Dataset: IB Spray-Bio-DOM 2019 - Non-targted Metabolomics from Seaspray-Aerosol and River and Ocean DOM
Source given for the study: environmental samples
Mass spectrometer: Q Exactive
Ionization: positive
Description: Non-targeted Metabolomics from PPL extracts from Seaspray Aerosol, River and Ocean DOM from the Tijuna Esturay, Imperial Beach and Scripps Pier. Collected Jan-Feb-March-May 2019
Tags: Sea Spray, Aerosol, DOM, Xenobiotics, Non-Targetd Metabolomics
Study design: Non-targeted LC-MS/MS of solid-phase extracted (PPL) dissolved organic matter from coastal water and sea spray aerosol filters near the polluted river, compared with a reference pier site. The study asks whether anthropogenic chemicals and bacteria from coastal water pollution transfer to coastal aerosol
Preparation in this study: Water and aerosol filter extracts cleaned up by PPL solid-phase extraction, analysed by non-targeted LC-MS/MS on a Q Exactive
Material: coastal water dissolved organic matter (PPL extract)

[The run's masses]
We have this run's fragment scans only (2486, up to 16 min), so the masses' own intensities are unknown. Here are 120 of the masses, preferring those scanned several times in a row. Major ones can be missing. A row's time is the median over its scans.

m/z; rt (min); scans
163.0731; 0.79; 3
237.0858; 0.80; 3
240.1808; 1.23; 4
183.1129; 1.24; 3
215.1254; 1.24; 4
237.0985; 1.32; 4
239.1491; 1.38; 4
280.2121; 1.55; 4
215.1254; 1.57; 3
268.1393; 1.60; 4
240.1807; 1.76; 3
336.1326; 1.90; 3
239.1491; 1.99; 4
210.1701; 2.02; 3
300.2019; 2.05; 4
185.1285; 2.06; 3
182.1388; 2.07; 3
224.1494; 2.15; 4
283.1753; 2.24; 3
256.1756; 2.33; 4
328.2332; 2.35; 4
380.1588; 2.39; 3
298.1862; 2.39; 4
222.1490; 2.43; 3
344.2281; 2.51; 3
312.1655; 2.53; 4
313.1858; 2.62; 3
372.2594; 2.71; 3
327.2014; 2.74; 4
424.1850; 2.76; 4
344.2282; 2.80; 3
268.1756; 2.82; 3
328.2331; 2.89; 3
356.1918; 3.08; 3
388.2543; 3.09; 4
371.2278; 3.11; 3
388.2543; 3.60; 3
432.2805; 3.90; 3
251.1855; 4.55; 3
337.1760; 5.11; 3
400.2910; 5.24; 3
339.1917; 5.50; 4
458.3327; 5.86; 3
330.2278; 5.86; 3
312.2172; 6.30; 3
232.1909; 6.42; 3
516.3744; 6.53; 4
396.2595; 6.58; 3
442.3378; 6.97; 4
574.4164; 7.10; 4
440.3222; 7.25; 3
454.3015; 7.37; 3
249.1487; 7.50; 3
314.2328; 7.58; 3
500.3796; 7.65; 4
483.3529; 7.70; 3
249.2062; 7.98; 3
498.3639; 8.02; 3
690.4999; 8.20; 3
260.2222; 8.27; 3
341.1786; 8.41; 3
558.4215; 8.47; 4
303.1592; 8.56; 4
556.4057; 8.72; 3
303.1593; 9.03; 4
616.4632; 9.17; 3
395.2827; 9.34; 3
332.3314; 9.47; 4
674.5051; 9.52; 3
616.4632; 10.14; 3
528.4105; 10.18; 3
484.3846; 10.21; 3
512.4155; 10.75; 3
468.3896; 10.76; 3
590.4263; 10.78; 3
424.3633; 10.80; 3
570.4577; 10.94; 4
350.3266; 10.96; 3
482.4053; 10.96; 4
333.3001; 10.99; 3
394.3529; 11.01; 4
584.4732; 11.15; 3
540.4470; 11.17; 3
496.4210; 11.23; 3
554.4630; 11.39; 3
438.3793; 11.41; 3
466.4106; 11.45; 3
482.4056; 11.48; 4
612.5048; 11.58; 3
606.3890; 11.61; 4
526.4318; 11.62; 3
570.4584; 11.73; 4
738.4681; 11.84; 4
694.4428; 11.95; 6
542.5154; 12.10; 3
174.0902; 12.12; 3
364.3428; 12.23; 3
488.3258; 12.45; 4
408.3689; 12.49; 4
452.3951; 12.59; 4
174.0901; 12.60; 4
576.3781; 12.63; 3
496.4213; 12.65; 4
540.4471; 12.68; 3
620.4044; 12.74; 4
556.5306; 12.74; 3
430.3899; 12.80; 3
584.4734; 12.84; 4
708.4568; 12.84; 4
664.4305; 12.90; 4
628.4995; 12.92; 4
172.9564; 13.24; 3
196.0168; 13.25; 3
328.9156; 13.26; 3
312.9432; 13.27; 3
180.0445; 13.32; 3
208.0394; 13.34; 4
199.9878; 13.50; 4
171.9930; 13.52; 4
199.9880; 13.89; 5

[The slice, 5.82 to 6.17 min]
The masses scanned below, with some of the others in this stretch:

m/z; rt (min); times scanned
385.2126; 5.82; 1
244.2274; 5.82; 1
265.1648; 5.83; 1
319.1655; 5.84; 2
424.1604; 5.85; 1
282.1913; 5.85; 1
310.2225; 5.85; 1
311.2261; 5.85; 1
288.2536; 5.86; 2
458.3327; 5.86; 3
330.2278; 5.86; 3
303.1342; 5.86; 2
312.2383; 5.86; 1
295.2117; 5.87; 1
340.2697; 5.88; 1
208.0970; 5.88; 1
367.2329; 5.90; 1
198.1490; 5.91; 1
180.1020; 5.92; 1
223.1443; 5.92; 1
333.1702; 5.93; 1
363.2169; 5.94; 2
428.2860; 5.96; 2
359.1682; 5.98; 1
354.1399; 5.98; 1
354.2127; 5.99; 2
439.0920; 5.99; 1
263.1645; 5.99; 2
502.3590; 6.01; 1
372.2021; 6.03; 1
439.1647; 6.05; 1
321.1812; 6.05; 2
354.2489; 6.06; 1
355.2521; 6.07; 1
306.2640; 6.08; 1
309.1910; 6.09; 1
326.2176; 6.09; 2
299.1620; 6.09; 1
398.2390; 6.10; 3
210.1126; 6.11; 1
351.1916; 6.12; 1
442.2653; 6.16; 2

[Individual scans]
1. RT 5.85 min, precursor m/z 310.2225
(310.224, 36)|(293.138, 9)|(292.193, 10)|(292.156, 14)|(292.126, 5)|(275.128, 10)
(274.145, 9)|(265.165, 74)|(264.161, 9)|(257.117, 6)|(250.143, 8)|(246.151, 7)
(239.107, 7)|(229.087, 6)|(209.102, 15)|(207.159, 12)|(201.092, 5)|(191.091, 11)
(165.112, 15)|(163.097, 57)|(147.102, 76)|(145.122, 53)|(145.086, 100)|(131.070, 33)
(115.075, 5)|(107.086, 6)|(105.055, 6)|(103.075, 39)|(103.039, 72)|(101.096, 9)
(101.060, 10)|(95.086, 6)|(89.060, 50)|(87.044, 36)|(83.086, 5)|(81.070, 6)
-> The ion is C14H32NO6+. Estimated probability 0.98.
Fragment ions: 81.070 C6H9+ | 83.086 C6H11+ | 87.044 C4H7O2+ | 89.060 C4H9O2+ | 95.086 C7H11+ | 101.060 C5H9O2+ | 101.096 C6H13O+ | 103.039 C4H7O3+ | 103.075 C5H11O2+ | 105.055 C4H9O3+ | 107.086 C8H11+ | 115.075 C6H11O2+ | 131.070 C6H11O3+ | 145.086 C7H13O3+ | 145.122 C8H17O2+ | 147.102 C7H15O3+ | 163.097 C7H15O4+ | 165.112 C7H17O4+ | 207.159 C10H23O4+ | 209.102 C8H17O6+ | 265.165 C12H25O6+ (C2H7N lost) | 310.224 C14H32NO6+ (precursor)

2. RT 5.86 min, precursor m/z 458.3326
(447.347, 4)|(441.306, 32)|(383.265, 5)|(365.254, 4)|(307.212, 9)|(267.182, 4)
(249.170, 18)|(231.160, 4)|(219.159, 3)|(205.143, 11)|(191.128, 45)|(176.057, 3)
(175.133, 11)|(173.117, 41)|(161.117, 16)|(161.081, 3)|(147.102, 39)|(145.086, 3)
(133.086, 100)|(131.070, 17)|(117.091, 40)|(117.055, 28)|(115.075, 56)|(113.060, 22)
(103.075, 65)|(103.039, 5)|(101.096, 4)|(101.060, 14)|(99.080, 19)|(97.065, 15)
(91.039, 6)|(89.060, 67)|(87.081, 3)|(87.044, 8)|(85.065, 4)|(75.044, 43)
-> Likely formula C21H44O9 ([M+NH4]+, ion C21H48NO9+). Estimated probability 0.90. Likely class: Organooxygen compounds.
Fragment ions: 75.044 C3H7O2+ | 85.065 C5H9O+ | 87.044 C4H7O2+ | 89.060 C4H9O2+ | 91.039 C3H7O3+ | 97.065 C6H9O+ | 99.080 C6H11O+ | 101.060 C5H9O2+ | 103.039 C4H7O3+ | 103.075 C5H11O2+ | 113.060 C6H9O2+ | 115.075 C6H11O2+ | 117.055 C5H9O3+ | 117.091 C6H13O2+ | 131.070 C6H11O3+ | 147.102 C7H15O3+ | 161.117 C8H17O3+ | 173.117 C9H17O3+ | 175.133 C9H19O3+ | 191.128 C9H19O4+ | 205.143 C10H21O4+ | 231.160 C12H23O4+ | 249.170 C12H25O5+ | 383.265 C18H39O8+ (C3H9NO lost) | 441.306 C21H45O9+ (NH3 lost)

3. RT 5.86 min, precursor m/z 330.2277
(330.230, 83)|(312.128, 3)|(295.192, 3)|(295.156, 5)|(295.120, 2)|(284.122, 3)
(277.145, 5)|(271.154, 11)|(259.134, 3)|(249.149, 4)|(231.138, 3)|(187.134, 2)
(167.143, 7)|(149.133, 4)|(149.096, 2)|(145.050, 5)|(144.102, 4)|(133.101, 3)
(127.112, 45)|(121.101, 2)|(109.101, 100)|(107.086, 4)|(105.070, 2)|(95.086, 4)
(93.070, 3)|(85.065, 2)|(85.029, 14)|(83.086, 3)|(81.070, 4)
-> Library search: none. Ranked ion formulas (unconfirmed): C17H32NO5+, score 0.77. The first would be C17H31NO5 as [M+H]+. If C17H32NO5+: assigned ions: 271.154 C14H23O5+, 167.143 C11H19O+, 145.050 C6H9O4+, 127.112 C8H15O+, 109.101 C8H13+, 85.029 C4H5O2+, 81.070 C6H9+. Mass differences fit C3H9N to 271.154.

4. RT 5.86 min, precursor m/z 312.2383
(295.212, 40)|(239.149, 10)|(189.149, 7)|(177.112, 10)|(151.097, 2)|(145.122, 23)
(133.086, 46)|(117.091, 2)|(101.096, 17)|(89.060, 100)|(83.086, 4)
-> Likely 2-[2-[2-[2-(2-butoxyethoxy)ethoxy]ethoxy]ethoxy]ethanol, CCCCOCCOCCOCCOCCOCCO (C14H30O6, [M+NH4]+). Estimated probability 0.73. Likely class: Organooxygen compounds.
Fragment ions: 83.086 C6H11+ | 89.060 C4H9O2+ (piece *CCOCCO) | 101.096 C6H13O+ (piece *CCOCCCC) | 145.122 C8H17O2+ (piece *CCOCCOCCCC) | 239.149 C10H23O6+ (piece *OCCOCCOCCOCCOCCO) | 295.212 C14H31O6+ (NH3 lost)
Chance of each structure for C14H30O6 [M+NH4]+: 2-[2-[2-[2-(2-butoxyethoxy)ethoxy]ethoxy]ethoxy]ethanol, CCCCOCCOCCOCCOCCOCCO 73% | something else 27%

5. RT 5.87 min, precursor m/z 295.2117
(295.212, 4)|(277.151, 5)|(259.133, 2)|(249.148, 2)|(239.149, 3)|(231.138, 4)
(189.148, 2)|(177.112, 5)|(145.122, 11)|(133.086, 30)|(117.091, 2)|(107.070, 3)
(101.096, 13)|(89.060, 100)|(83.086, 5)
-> Appears at about the same time as scan 4, and the two masses fit one molecule, C14H30O6, as [M+NH4]+ there and [M+H]+ here. So this ion is probably C14H31O6+.
Fragment ions: 83.086 C6H11+ | 89.060 C4H9O2+ | 101.096 C6H13O+ | 145.122 C8H17O2+ | 177.112 C8H17O4+ | 295.212 C14H31O6+ (precursor)

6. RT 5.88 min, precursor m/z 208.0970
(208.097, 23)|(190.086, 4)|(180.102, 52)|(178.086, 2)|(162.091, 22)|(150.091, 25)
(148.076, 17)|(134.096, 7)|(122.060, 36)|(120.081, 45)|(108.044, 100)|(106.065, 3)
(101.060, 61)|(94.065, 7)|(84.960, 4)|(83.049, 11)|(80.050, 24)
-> The ion is C11H14NO3+. Estimated probability 0.99.
Fragment ions: 80.050 C5H6N+ | 83.049 C5H7O+ | 94.065 C6H8N+ | 101.060 C5H9O2+ | 108.044 C6H6NO+ | 120.081 C8H10N+ (C3H4O3 lost) | 122.060 C7H8NO+ (C4H6O2 lost) | 134.096 C9H12N+ (C2H2O3 lost) | 148.076 C9H10NO+ (C2H4O2 lost) | 150.091 C9H12NO+ (C2H2O2 lost) | 162.091 C10H12NO+ (CH2O2 lost) | 180.102 C10H14NO2+ (CO lost) | 208.097 C11H14NO3+ (precursor)
Chance of each structure: 5-[2-formyl-5-(hydroxymethyl)pyrrol-1-yl]pentanoic acid, O=Cc1ccc(CO)n1CCCCC(=O)O as [M+H-H2O]+ (in silico) 6% | CC(C)C1C(=O)OCc2ccc(C=O)n21 as [M+H]+ 6% | CC(CC(=O)O)Cn1c(C=O)ccc1CO as [M+H-H2O]+ (in silico) 3% | something else 85%

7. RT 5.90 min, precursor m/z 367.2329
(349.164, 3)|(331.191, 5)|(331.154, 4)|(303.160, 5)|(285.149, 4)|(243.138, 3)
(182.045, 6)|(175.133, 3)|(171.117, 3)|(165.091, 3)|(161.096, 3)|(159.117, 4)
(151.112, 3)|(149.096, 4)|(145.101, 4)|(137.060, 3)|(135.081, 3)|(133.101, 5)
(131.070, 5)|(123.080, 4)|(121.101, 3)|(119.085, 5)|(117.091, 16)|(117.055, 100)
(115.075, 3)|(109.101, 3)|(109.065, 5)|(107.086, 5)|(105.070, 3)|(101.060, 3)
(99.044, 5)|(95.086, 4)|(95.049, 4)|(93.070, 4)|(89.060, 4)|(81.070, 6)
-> Likely formula C17H34O8 ([M+H]+, ion C17H35O8+). Estimated probability 0.86.
Fragment ions: 81.070 C6H9+ | 93.070 C7H9+ | 99.044 C5H7O2+ | 107.086 C8H11+ | 109.065 C7H9O+ | 117.055 C5H9O3+ | 117.091 C6H13O2+ | 119.085 C9H11+ | 131.070 C6H11O3+

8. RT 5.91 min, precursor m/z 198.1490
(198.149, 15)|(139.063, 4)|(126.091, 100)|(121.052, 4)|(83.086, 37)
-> The ion is C11H20NO2+. Estimated probability 1.00.
Fragment ions: 83.086 C6H11+ | 126.091 C7H12NO+ (C4H8O lost) | 198.149 C11H20NO2+ (precursor)

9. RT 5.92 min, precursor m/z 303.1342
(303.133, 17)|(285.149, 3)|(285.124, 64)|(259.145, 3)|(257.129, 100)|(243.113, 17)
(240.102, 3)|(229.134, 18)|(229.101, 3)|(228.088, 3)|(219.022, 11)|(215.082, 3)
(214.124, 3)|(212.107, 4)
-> The ion is C16H19N2O4+. Estimated probability 1.00.
Fragment ions: 212.107 C14H14NO+ (C2H5NO3 lost) | 229.134 C14H17N2O+ (C2H2O3 lost) | 243.113 C14H15N2O2+ (C2H4O2 lost) | 257.129 C15H17N2O2+ (CH2O2 lost) | 285.124 C16H17N2O3+ (H2O lost) | 303.133 C16H19N2O4+ (precursor)

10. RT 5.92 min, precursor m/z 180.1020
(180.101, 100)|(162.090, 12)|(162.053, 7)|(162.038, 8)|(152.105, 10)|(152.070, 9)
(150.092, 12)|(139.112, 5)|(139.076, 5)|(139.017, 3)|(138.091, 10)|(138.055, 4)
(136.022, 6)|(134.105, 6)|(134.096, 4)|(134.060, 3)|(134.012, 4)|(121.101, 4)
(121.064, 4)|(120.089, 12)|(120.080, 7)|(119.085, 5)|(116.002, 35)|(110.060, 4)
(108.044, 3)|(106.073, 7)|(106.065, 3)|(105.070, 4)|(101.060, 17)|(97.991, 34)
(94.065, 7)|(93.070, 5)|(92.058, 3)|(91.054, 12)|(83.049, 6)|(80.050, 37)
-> The ion is C10H14NO2+. This scan alone may not settle the call. Estimated probability 0.98.
Fragment ions: 80.050 C5H6N+ | 83.049 C5H7O+ (C5H7NO lost) | 91.054 C7H7+ (C3H7NO2 lost) | 93.070 C7H9+ (C3H5NO2 lost) | 94.065 C6H8N+ (C4H6O2 lost) | 101.060 C5H9O2+ (C5H5N lost) | 105.070 C8H9+ (C2H5NO2 lost) | 106.065 C7H8N+ (C3H6O2 lost) | 108.044 C6H6NO+ (C4H8O lost) | 110.060 C6H8NO+ (C4H6O lost) | 119.085 C9H11+ (CH3NO2 lost) | 120.080 C8H10N+ (C2H4O2 lost) | 121.064 C8H9O+ (C2H5NO lost) | 121.101 C9H13+ (CHNO2 lost) | 134.060 C8H8NO+ (C2H6O lost) | 134.096 C9H12N+ (CH2O2 lost) | 138.055 C7H8NO2+ (C3H6 lost) | 138.091 C8H12NO+ (C2H2O lost) | 139.076 C8H11O2+ (C2H3N lost) | 150.092 C9H12NO+ (CH2O lost) | 152.070 C8H10NO2+ (C2H4 lost) | 180.101 C10H14NO2+ (precursor)

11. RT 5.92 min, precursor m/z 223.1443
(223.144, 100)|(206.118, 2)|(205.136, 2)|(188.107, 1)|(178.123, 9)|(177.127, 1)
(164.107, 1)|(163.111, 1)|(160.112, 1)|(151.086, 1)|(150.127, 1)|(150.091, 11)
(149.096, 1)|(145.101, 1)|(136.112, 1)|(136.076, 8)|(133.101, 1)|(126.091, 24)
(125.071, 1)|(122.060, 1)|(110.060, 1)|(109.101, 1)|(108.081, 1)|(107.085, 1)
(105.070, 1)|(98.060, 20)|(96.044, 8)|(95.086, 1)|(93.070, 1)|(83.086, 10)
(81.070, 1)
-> The ion is C12H19N2O2+. Estimated probability 0.98.
Fragment ions: 83.086 C6H11+ | 96.044 C5H6NO+ | 98.060 C5H8NO+ | 107.085 C8H11+ | 108.081 C7H10N+ | 109.101 C8H13+ | 122.060 C7H8NO+ | 125.071 C6H9N2O+ (C6H10O lost) | 126.091 C7H12NO+ (C5H7NO lost) | 136.076 C8H10NO+ (C4H9NO lost) | 150.091 C9H12NO+ (C3H7NO lost) | 178.123 C11H16NO+ (CH3NO lost) | 206.118 C12H16NO2+ (NH3 lost) | 223.144 C12H19N2O2+ (precursor)

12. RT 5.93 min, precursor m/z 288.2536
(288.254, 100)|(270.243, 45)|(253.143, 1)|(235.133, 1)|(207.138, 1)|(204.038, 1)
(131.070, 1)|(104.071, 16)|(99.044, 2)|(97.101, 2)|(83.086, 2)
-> Likely formula C16H33NO3 ([M+H]+, ion C16H34NO3+). Estimated probability 0.77.
Fragment ions: 83.086 C6H11+ | 97.101 C7H13+ | 104.071 C4H10NO2+ | 270.243 C16H32NO2+ (H2O lost) | 288.254 C16H34NO3+ (precursor)
Chance of each structure for C16H33NO3 [M+H]+: carboxymethyl-(2-hydroxydodecyl)-dimethylazanium, CCCCCCCCCCC(O)C[N+](C)(C)CC(=O)[O-] 30% | something else 70%

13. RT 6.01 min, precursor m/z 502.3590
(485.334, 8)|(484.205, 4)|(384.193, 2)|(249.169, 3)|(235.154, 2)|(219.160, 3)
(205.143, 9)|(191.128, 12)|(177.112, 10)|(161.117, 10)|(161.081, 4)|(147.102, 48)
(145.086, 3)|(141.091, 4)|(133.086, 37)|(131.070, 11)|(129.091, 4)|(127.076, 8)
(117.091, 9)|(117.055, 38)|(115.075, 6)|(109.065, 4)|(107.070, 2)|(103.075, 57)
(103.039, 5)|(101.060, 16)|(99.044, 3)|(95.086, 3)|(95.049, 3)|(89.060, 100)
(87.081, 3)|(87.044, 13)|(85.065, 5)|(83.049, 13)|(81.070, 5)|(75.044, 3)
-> Likely formula C23H48O10 ([M+NH4]+, ion C23H52NO10+). Estimated probability 0.99. Likely class: Organooxygen compounds.
Fragment ions: 81.070 C6H9+ | 83.049 C5H7O+ | 85.065 C5H9O+ | 87.044 C4H7O2+ | 89.060 C4H9O2+ | 101.060 C5H9O2+ | 103.039 C4H7O3+ | 103.075 C5H11O2+ | 109.065 C7H9O+ | 115.075 C6H11O2+ | 117.055 C5H9O3+ | 117.091 C6H13O2+ | 127.076 C7H11O2+ | 131.070 C6H11O3+ | 141.091 C8H13O2+ | 147.102 C7H15O3+ | 161.117 C8H17O3+ | 177.112 C8H17O4+ | 191.128 C9H19O4+ | 205.143 C10H21O4+

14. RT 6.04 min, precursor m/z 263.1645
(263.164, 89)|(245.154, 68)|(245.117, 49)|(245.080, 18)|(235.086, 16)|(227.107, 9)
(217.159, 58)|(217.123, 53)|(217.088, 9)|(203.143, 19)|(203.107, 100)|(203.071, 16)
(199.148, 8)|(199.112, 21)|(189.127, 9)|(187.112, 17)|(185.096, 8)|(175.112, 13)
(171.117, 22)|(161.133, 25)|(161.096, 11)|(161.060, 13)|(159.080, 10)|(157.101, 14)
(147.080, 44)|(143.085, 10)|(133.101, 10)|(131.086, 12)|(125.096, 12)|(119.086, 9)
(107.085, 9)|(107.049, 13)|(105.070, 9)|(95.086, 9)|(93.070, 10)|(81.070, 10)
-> The ion is C16H23O3+. Estimated probability 1.00.
Fragment ions: 81.070 C6H9+ | 93.070 C7H9+ | 95.086 C7H11+ | 105.070 C8H9+ | 107.049 C7H7O+ | 107.085 C8H11+ | 119.086 C9H11+ | 125.096 C8H13O+ | 131.086 C10H11+ | 143.085 C11H11+ | 147.080 C10H11O+ | 157.101 C12H13+ | 159.080 C11H11O+ | 161.060 C10H9O2+ | 161.096 C11H13O+ | 161.133 C12H17+ | 171.117 C13H15+ (C3H8O3 lost) | 175.112 C12H15O+ (C4H8O2 lost) | 185.096 C13H13O+ | 187.112 C13H15O+ (C3H8O2 lost) | 189.127 C13H17O+ (C3H6O2 lost) | 199.112 C14H15O+ | 199.148 C15H19+ (CH2O2 + H2O lost) | 203.107 C13H15O2+ (C3H8O lost) | 203.143 C14H19O+ (C2H4O2 lost) | 217.123 C14H17O2+ (C2H6O lost) | 217.159 C15H21O+ (CH2O2 lost) | 245.154 C16H21O2+ (H2O lost) | 263.164 C16H23O3+ (precursor)

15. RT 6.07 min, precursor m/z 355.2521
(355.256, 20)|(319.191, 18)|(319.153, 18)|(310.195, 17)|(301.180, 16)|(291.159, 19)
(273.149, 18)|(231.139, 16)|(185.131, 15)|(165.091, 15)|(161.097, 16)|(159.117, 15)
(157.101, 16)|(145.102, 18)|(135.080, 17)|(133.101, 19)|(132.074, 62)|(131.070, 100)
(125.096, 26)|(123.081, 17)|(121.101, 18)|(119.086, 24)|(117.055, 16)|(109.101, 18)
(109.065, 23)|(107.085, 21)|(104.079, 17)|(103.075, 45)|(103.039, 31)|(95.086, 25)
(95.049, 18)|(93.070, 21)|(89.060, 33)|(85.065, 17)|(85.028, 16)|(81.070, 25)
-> Likely formula C16H32O7 ([M+NH4]+, ion C16H36NO7+). The selected precursor is its M+1 isotope peak. Estimated probability 0.74.

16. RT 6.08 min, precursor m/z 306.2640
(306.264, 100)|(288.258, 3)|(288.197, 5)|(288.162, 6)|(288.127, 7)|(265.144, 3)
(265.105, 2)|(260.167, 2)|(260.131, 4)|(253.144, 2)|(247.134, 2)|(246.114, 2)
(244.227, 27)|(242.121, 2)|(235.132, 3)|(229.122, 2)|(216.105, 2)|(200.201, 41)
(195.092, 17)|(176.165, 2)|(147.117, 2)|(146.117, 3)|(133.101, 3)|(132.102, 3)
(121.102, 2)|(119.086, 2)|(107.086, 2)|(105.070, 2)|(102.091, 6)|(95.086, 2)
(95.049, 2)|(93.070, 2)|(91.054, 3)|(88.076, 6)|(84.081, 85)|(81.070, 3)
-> Ion formula probably C16H36NO4+. Estimated probability 0.84.
Fragment ions: 84.081 C5H10N+ | 88.076 C4H10NO+ | 102.091 C5H12NO+ | 200.201 C12H26NO+ | 244.227 C14H30NO2+ (C2H6O2 lost) | 306.264 C16H36NO4+ (precursor)

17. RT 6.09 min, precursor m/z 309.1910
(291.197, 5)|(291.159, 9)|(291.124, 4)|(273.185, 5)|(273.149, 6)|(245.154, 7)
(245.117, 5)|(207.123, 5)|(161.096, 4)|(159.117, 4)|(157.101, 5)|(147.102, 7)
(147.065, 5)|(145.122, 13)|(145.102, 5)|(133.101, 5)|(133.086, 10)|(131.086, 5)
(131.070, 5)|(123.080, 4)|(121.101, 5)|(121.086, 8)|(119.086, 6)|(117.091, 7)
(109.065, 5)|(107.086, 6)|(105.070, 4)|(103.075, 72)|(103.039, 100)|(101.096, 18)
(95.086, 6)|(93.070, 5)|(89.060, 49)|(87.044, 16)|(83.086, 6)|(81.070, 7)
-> Likely formula C14H28O7 ([M+H]+, ion C14H29O7+). Estimated probability 0.99.
Fragment ions: 81.070 C6H9+ | 83.086 C6H11+ | 87.044 C4H7O2+ | 89.060 C4H9O2+ | 93.070 C7H9+ | 95.086 C7H11+ | 101.096 C6H13O+ | 103.039 C4H7O3+ | 103.075 C5H11O2+ | 105.070 C8H9+ | 107.086 C8H11+ | 109.065 C7H9O+ | 117.091 C6H13O2+ | 119.086 C9H11+ | 121.086 C5H13O3+ | 121.101 C9H13+ | 123.080 C8H11O+ | 131.070 C6H11O3+ | 131.086 C10H11+ | 145.102 C11H13+ | 145.122 C8H17O2+ | 147.065 C6H11O4+ | 147.102 C7H15O3+ | 157.101 C12H13+ | 159.117 C12H15+ | 161.096 C11H13O+ | 207.123 C9H19O5+

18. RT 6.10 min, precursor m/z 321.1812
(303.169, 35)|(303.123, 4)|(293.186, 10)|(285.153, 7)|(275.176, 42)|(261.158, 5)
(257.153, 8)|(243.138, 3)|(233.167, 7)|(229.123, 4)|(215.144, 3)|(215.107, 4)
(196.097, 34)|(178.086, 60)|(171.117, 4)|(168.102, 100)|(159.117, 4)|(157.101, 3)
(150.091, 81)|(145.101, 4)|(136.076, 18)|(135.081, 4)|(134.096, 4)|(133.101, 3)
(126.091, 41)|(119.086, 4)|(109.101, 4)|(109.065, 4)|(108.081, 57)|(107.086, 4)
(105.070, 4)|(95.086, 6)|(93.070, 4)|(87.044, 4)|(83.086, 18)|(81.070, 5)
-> The ion is C17H25N2O4+. Estimated probability 1.00.
Fragment ions: 81.070 C6H9+ | 83.086 C6H11+ | 93.070 C7H9+ | 95.086 C7H11+ | 107.086 C8H11+ | 108.081 C7H10N+ | 126.091 C7H12NO+ | 134.096 C9H12N+ | 136.076 C8H10NO+ | 145.101 C11H13+ | 150.091 C9H12NO+ | 168.102 C9H14NO2+ | 178.086 C10H12NO2+ | 196.097 C10H14NO3+ | 275.176 C16H23N2O2+ (CH2O2 lost) | 293.186 C16H25N2O3+ (CO lost)

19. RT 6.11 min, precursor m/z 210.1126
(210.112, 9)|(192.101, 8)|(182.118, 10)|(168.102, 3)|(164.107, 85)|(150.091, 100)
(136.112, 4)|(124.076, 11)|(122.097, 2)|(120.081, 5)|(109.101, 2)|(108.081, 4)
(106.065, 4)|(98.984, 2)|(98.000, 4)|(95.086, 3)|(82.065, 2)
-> The ion is C11H16NO3+. Estimated probability 1.00.
Fragment ions: 106.065 C7H8N+ | 108.081 C7H10N+ | 120.081 C8H10N+ (C3H6O3 lost) | 124.076 C7H10NO+ (C4H6O2 lost) | 150.091 C9H12NO+ (C2H4O2 lost) | 164.107 C10H14NO+ (CH2O2 lost) | 182.118 C10H16NO2+ (CO lost) | 192.101 C11H14NO2+ (H2O lost) | 210.112 C11H16NO3+ (precursor)

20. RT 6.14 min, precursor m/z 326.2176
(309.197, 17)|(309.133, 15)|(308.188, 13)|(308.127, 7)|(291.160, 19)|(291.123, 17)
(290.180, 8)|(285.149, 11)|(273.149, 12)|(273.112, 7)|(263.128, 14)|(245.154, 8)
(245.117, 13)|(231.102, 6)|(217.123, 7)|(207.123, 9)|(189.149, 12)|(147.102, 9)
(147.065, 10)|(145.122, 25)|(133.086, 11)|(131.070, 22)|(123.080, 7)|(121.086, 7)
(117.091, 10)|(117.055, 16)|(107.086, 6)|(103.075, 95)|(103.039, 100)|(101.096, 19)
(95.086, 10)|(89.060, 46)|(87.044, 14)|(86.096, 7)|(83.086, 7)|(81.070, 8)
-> Comes out with scan 17, and together they fit one molecule, C14H28O7, as [M+H]+ there and [M+NH4]+ here. So this ion is probably C14H32NO7+.
Fragment ions: 81.070 C6H9+ | 83.086 C6H11+ | 87.044 C4H7O2+ | 89.060 C4H9O2+ | 95.086 C7H11+ | 101.096 C6H13O+ | 103.039 C4H7O3+ | 103.075 C5H11O2+ | 107.086 C8H11+ | 117.055 C5H9O3+ | 117.091 C6H13O2+ | 121.086 C5H13O3+ | 123.080 C8H11O+ | 131.070 C6H11O3+ | 145.122 C8H17O2+ | 147.065 C6H11O4+ | 147.102 C7H15O3+ | 189.149 C10H21O3+ | 207.123 C9H19O5+
Chance of each structure for C14H28O7 [M+NH4]+: 2-[2-[2-[2-(2-butoxyethoxy)ethoxy]ethoxy]ethoxy]acetic acid, CCCCOCCOCCOCCOCCOCC(=O)O 46% | something else 54%

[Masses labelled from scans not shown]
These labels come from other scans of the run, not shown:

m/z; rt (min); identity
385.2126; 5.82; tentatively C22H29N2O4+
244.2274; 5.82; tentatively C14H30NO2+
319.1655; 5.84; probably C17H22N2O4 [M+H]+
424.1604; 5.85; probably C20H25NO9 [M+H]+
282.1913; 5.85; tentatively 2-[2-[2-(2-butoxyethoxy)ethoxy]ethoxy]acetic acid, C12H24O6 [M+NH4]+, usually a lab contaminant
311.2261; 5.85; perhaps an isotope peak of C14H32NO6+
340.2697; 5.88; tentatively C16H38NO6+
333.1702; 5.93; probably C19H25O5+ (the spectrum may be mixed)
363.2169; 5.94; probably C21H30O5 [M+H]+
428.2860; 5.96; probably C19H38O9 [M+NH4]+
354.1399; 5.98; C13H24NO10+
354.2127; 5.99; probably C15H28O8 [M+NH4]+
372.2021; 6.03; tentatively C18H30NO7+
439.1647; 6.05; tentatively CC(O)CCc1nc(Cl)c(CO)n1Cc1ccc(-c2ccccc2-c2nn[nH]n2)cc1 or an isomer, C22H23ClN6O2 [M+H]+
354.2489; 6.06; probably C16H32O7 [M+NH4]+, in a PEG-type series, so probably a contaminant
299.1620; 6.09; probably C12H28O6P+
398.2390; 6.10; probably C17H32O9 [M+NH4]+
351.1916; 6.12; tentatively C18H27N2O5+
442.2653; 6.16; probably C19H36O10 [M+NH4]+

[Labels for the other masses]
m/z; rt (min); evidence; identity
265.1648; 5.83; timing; probably [M+H]+ of the molecule that gives 282.1913 (C12H24O6), usually a lab contaminant
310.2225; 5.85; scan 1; C14H32NO6+, in a PEG-type series, so probably a contaminant
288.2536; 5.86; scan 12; probably C16H33NO3 [M+H]+
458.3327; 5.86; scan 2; probably C21H44O9 [M+NH4]+, in a PEG-type series, so probably a contaminant
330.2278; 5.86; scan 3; unknown
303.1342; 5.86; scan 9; C16H19N2O4+
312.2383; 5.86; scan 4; likely 2-[2-[2-[2-(2-butoxyethoxy)ethoxy]ethoxy]ethoxy]ethanol, C14H30O6 [M+NH4]+, usually a lab contaminant
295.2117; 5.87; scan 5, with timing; probably [M+H]+ of the molecule that gives 312.2383 (C14H30O6), usually a lab contaminant
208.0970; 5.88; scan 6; C11H14NO3+
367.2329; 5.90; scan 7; probably C17H34O8 [M+H]+
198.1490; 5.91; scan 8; C11H20NO2+
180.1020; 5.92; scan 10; probably C10H14NO2+
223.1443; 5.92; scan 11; C12H19N2O2+
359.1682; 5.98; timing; probably [M+Na]+ of the molecule that gives 354.2127 (C15H28O8)
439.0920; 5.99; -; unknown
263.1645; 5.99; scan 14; C16H23O3+
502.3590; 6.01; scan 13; probably C23H48O10 [M+NH4]+, in a PEG-type series, so probably a contaminant
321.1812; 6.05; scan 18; C17H25N2O4+
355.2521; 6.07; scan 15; perhaps an isotope peak of C16H36NO7+
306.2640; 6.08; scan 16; tentatively C16H36NO4+
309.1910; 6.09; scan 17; probably C14H28O7 [M+H]+
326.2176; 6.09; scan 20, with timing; probably [M+NH4]+ of the molecule that gives 309.1910 (C14H28O7)
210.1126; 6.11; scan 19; C11H16NO3+

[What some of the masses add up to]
- At 5.85 min, 2 masses probably come from one molecule, tentatively 2-[2-[2-(2-butoxyethoxy)ethoxy]ethoxy]acetic acid (C12H24O6), usually a lab contaminant: 282.1913 [M+NH4]+ and 265.1648 [M+H]+.
- At 5.86 min, 2 masses probably come from one molecule, likely 2-[2-[2-[2-(2-butoxyethoxy)ethoxy]ethoxy]ethoxy]ethanol (C14H30O6), usually a lab contaminant: 312.2383 [M+NH4]+ and 295.2117 [M+H]+.
- At 5.99 min, 2 masses probably come from one molecule, C15H28O8: 354.2127 [M+NH4]+ and 359.1682 [M+Na]+.
- At 6.09 min, 2 masses probably come from one molecule, C14H28O7: 309.1910 [M+H]+ and 326.2176 [M+NH4]+.